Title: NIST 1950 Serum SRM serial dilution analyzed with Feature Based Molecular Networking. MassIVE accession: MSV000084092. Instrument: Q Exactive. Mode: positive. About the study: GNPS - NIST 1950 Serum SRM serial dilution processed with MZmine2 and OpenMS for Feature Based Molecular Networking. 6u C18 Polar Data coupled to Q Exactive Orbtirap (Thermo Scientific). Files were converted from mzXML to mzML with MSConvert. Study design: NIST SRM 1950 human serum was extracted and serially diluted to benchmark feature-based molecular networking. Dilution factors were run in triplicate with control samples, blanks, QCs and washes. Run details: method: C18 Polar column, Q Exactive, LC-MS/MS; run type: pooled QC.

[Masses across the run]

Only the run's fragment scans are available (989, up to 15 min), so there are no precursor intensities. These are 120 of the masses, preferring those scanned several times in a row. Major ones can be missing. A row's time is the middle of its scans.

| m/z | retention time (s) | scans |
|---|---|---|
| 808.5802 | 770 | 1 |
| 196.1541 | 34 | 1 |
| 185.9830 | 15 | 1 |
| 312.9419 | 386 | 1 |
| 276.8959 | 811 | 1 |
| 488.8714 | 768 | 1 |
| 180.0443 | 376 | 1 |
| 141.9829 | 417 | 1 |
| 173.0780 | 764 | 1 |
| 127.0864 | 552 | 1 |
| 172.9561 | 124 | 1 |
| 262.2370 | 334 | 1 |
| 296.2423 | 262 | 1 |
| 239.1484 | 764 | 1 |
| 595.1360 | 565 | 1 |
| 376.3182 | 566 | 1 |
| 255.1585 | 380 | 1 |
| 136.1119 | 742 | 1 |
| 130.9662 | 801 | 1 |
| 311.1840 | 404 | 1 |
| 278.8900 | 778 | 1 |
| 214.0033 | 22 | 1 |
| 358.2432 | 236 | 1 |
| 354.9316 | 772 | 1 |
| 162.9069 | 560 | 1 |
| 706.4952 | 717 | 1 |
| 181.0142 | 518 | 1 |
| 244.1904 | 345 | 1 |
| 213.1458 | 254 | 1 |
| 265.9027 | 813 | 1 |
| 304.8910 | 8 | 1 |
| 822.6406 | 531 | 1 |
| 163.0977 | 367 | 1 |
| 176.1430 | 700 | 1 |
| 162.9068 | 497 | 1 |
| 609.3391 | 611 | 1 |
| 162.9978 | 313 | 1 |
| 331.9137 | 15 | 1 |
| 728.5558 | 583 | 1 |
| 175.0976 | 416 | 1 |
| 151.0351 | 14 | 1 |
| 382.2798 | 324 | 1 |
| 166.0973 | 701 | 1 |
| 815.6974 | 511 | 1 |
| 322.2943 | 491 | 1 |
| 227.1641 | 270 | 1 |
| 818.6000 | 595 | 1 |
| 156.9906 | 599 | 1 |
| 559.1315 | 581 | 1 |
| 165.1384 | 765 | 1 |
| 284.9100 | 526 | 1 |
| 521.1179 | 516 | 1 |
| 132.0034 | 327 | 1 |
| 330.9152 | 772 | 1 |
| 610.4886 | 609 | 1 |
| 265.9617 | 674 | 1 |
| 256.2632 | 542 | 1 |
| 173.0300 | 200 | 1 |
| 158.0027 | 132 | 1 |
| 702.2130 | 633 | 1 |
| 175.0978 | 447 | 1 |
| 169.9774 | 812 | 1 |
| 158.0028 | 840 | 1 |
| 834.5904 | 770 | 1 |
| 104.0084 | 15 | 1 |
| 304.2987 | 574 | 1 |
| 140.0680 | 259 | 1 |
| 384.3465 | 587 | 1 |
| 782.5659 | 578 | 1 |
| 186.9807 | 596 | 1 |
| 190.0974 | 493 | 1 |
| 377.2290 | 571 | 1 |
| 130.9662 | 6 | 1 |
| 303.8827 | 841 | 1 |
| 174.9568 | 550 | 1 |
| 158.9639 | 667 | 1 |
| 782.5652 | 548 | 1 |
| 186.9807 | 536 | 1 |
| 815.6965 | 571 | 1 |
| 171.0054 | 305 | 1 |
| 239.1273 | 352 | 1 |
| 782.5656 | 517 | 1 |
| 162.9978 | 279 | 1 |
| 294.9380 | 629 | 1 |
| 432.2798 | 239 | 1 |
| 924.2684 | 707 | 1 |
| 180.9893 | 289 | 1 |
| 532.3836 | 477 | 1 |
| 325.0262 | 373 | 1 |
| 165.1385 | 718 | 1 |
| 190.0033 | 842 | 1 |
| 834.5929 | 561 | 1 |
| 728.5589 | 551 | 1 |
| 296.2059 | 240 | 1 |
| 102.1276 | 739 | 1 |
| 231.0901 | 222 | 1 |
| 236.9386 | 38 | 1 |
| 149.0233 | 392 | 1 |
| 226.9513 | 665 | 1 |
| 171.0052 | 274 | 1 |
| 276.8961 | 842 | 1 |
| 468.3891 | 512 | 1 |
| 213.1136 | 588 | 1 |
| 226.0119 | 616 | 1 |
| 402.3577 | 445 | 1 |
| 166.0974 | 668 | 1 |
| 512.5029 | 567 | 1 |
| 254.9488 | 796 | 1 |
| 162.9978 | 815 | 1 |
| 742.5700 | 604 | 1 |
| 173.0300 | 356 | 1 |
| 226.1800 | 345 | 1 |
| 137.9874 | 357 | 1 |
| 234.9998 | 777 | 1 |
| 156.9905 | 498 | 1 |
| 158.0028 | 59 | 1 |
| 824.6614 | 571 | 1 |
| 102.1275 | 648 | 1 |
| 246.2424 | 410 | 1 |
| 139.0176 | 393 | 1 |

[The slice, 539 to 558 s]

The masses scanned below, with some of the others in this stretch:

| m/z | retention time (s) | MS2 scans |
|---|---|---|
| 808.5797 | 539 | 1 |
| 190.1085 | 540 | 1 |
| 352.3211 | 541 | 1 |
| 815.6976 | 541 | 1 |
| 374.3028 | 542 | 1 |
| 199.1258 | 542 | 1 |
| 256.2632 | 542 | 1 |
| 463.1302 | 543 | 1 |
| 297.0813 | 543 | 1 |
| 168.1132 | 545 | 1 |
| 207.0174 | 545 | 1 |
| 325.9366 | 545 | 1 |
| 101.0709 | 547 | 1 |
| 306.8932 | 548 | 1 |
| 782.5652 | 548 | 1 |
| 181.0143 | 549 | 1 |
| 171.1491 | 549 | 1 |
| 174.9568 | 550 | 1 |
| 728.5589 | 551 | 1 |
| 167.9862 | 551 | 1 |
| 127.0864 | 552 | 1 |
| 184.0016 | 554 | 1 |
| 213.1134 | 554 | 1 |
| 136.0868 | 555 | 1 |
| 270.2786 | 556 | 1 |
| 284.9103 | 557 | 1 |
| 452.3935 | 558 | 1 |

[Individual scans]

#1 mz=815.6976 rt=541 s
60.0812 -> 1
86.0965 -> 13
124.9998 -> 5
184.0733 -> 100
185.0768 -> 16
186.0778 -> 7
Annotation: SM 42:1;O2, C47H95N2O6P, [M+H]+; sphingomyelin by its class-specific fragments. Sum composition; the individual chains are not resolved.
Annotated peaks:
- 184.0733 = C5H15NO4P+
- 124.9998 = C2H6O4P+
- 86.0965 = C5H12N+

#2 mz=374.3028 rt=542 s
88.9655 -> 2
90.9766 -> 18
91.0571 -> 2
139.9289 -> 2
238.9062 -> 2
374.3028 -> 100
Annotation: Ion formula C22H41NNaO2+; adduct and structure open. This ion alone may not settle the call.

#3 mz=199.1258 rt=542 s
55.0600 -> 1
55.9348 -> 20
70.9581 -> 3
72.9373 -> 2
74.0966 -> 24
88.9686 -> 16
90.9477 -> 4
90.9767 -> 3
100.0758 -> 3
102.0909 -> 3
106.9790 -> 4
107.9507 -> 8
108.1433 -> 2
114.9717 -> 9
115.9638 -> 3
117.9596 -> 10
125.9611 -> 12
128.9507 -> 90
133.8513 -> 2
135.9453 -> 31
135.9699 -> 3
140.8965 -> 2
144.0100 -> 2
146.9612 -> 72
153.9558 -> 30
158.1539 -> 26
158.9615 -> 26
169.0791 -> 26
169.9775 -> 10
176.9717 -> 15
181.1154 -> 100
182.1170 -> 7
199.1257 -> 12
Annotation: Precursor loses H2O to 181.1154. Formula: undetermined. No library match.

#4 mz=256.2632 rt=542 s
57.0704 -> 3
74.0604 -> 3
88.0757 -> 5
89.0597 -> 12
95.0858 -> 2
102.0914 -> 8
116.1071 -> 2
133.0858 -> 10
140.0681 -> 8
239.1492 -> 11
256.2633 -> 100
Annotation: Best ion formula, uncertain: C16H34NO+.

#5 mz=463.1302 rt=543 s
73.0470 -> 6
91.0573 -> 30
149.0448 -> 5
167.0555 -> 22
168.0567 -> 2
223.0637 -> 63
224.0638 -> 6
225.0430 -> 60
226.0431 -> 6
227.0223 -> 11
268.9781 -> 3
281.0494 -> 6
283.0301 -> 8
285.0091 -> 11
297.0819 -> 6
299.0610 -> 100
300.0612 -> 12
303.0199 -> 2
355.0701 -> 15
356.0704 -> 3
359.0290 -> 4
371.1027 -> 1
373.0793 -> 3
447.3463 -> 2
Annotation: Likely siloxane background ion. Estimated probability 0.99.

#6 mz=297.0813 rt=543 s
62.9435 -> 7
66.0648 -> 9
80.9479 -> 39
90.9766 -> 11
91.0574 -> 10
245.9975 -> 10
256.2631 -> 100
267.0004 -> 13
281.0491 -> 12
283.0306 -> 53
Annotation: Likely metal adduct ion. This scan alone may not settle the call. Estimated probability 0.74.

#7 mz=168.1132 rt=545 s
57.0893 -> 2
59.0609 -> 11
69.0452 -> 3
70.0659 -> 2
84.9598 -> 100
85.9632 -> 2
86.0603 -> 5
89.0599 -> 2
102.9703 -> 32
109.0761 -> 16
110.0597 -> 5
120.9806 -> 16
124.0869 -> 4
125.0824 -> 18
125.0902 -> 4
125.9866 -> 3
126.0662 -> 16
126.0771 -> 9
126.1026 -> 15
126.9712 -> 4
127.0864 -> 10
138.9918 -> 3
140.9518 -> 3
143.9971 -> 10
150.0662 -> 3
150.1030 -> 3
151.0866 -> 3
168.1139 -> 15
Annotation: Ion formula C8H14N3O+; adduct and structure open. This ion alone may not settle the call. Much of the strong signal is not assigned to this ion.

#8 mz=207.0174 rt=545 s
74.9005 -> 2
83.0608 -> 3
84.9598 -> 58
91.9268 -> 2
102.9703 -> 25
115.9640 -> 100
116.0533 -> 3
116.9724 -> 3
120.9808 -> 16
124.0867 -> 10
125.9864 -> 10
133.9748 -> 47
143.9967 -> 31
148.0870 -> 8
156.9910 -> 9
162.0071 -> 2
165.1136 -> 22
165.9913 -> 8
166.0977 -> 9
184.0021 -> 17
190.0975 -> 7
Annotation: Likely inorganic or metal-containing ion. Estimated probability 0.80.

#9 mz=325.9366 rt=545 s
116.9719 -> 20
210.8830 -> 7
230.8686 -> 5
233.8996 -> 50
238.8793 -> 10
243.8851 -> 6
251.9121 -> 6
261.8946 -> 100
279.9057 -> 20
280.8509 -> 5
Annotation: Likely inorganic or metal-containing ion. Estimated probability 0.80.

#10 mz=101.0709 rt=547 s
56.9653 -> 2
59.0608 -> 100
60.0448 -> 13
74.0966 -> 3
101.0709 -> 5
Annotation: Ion C4H9N2O+, likely [M+H]+ of C4H8N2O; structure open. Estimated probability 0.88.
Annotated peaks:
- 101.0709 = precursor
- 60.0448 = C2H6NO+ (loss of C2H3N)
- 59.0608 = C2H7N2+ (loss of C2H2O)

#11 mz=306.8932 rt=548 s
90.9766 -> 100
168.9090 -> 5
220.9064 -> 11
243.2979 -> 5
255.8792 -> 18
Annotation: Likely inorganic or metal-containing ion. This scan alone may not settle the call. Estimated probability 0.78.

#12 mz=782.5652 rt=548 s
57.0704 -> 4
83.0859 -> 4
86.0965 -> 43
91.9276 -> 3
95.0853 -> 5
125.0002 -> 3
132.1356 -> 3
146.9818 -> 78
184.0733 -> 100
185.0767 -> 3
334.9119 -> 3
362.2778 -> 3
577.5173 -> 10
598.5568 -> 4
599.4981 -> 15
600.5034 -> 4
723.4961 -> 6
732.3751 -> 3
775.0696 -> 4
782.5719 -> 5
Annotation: Ion formula C42H82NNaO8P+; adduct and structure open. Estimated probability 0.95.
Annotated peaks:
- 782.5719 = precursor
- 723.4961 = C39H73NaO8P+ (loss of C3H9N)
- 146.9818 = C2H5NaO4P+
- 95.0853 = C7H11+
- 86.0965 = C5H12N+
- 83.0859 = C6H11+
- 57.0704 = C4H9+

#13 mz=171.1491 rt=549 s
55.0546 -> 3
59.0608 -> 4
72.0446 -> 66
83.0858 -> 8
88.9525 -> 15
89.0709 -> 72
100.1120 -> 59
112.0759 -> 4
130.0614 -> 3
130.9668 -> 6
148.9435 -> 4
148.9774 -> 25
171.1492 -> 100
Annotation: Ion C9H19N2O+, likely [M+H]+ of C9H18N2O; structure open. Estimated probability 0.91.
Annotated peaks:
- 171.1492 = precursor
- 112.0759 = C6H10NO+ (loss of C3H9N)
- 100.1120 = C6H14N+ (loss of C3H5NO)
- 89.0709 = C3H9N2O+ (loss of C6H10)
- 83.0858 = C6H11+ (loss of C3H8N2O)
- 72.0446 = C3H6NO+ (loss of C6H13N)
- 59.0608 = C2H7N2+
- 55.0546 = C4H7+

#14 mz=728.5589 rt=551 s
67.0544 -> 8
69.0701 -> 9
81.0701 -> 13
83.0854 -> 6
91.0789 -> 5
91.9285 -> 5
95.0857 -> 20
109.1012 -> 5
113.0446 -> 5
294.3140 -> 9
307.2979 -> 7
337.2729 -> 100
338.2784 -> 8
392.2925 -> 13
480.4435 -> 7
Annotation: Ion formula C41H79NO7P+; adduct and structure open. Estimated probability 0.99.
Annotated peaks:
- 480.4435 = C30H58NO3+
- 337.2729 = C21H37O3+
- 307.2979 = C21H39O+
- 294.3140 = C20H40N+
- 109.1012 = C8H13+
- 95.0857 = C7H11+
- 83.0854 = C6H11+
- 81.0701 = C6H9+
- 69.0701 = C5H9+
- 67.0544 = C5H7+

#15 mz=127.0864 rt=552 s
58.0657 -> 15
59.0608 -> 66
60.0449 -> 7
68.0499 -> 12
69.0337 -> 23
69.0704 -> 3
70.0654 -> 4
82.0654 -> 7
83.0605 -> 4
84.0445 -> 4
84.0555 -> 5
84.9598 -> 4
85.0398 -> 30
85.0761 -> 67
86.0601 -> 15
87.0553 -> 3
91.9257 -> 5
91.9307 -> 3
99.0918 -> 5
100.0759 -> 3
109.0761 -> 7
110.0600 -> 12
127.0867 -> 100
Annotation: Ion C6H11N2O+, likely [M+H]+ of C6H10N2O; structure open. Estimated probability 0.90.
Possible structures for C6H10N2O [M+H]+ (probability):
- 0.45 2,4-dimethyl-4,5-dihydro-1H-pyrimidin-6-one, CC1=NC(C)CC(=O)N1
- 0.06 2-methyl-1,4,5,6-tetrahydro-1,3-diazepin-7-one, CC1=NCCCC(=O)N1
- 0.49 other
Annotated peaks:
- 127.0867 = precursor
- 110.0600 = C6H8NO+ (loss of NH3)
- 109.0761 = C6H9N2+ (loss of H2O)
- 100.0759 = C5H10NO+ (loss of HCN)
- 99.0918 = C5H11N2+ (loss of CO)
- 87.0553 = C3H7N2O+ (loss of C3H4)
- 86.0601 = C4H8NO+ (loss of C2H3N)
- 85.0761 = C4H9N2+ (loss of C2H2O)
- 85.0398 = C3H5N2O+ (loss of C3H6)
- 84.0445 = C4H6NO+ (loss of C2H5N)
- 83.0605 = C4H7N2+ (loss of C2H4O)
- 82.0654 = C5H8N+ (loss of CH3NO)
- 70.0654 = C4H8N+ (loss of C2H3NO)
- 69.0704 = C5H9+ (loss of CH2N2O)
- 69.0337 = C4H5O+ (loss of C2H6N2)
- 68.0499 = C4H6N+ (loss of C2H5NO)
- 60.0449 = C2H6NO+ (loss of C4H5N)
- 59.0608 = C2H7N2+ (loss of C4H4O)
- 58.0657 = C3H8N+ (loss of C3H3NO)

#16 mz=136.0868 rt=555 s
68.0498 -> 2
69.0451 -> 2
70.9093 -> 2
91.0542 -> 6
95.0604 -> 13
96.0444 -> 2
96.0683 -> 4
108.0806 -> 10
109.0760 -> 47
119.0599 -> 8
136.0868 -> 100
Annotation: Ion formula C7H10N3+; adduct and structure open. Estimated probability 1.00.
Annotated peaks:
- 136.0868 = precursor
- 119.0599 = C7H7N2+ (loss of NH3)
- 109.0760 = C6H9N2+ (loss of HCN)
- 95.0604 = C5H7N2+ (loss of C2H3N)

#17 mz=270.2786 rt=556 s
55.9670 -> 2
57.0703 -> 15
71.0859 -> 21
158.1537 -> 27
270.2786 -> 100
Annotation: Ion C17H36NO+, likely [M+H]+ of C17H35NO; structure open. Estimated probability 0.97.
Possible structures for C17H35NO [M+H]+ (probability):
- 0.28 N,N-bis(2-ethylhexyl)formamide, CCCCC(CC)CN(C=O)CC(CC)CCCC
- 0.06 N,N-dioctylformamide, CCCCCCCCN(C=O)CCCCCCCC
- 0.04 N-octylnonanamide, CCCCCCCCNC(=O)CCCCCCCC
- 0.62 other
Annotated peaks:
- 270.2786 = precursor
- 158.1537 = C9H20NO+
- 71.0859 = C5H11+
- 57.0703 = C4H9+

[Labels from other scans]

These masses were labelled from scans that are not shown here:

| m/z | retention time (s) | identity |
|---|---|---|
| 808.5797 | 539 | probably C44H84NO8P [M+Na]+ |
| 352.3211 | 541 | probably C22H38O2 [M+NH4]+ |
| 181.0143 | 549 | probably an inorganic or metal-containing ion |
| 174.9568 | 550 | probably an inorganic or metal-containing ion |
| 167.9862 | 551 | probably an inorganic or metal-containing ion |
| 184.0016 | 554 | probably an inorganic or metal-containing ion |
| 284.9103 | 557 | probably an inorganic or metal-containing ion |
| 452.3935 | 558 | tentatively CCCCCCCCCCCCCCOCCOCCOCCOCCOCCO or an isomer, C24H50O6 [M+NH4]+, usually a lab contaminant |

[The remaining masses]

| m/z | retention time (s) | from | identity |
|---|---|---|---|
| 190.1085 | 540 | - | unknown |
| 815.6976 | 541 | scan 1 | SM 42:1;O2, C47H95N2O6P [M+H]+ |
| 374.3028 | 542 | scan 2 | probably C22H41NNaO2+ |
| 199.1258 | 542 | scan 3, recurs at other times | unknown (perhaps background, or a peak's tail) |
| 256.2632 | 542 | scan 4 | tentatively C16H34NO+ |
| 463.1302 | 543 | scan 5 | probably a siloxane background ion |
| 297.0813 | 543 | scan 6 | probably a metal adduct ion |
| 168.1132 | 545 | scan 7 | probably C8H14N3O+ (the spectrum may be mixed) |
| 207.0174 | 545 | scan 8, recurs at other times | probably an inorganic or metal-containing ion (perhaps background, or a peak's tail) |
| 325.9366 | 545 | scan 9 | probably an inorganic or metal-containing ion |
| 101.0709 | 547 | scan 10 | probably C4H8N2O [M+H]+ |
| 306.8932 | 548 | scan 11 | probably an inorganic or metal-containing ion |
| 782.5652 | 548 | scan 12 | C42H82NNaO8P+ |
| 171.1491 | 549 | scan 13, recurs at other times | probably C9H18N2O [M+H]+ (perhaps background, or a peak's tail) |
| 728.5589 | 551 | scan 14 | C41H79NO7P+ |
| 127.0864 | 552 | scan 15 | probably C6H10N2O [M+H]+ |
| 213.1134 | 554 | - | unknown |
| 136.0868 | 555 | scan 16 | C7H10N3+ |
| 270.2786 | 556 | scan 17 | probably C17H35NO [M+H]+ |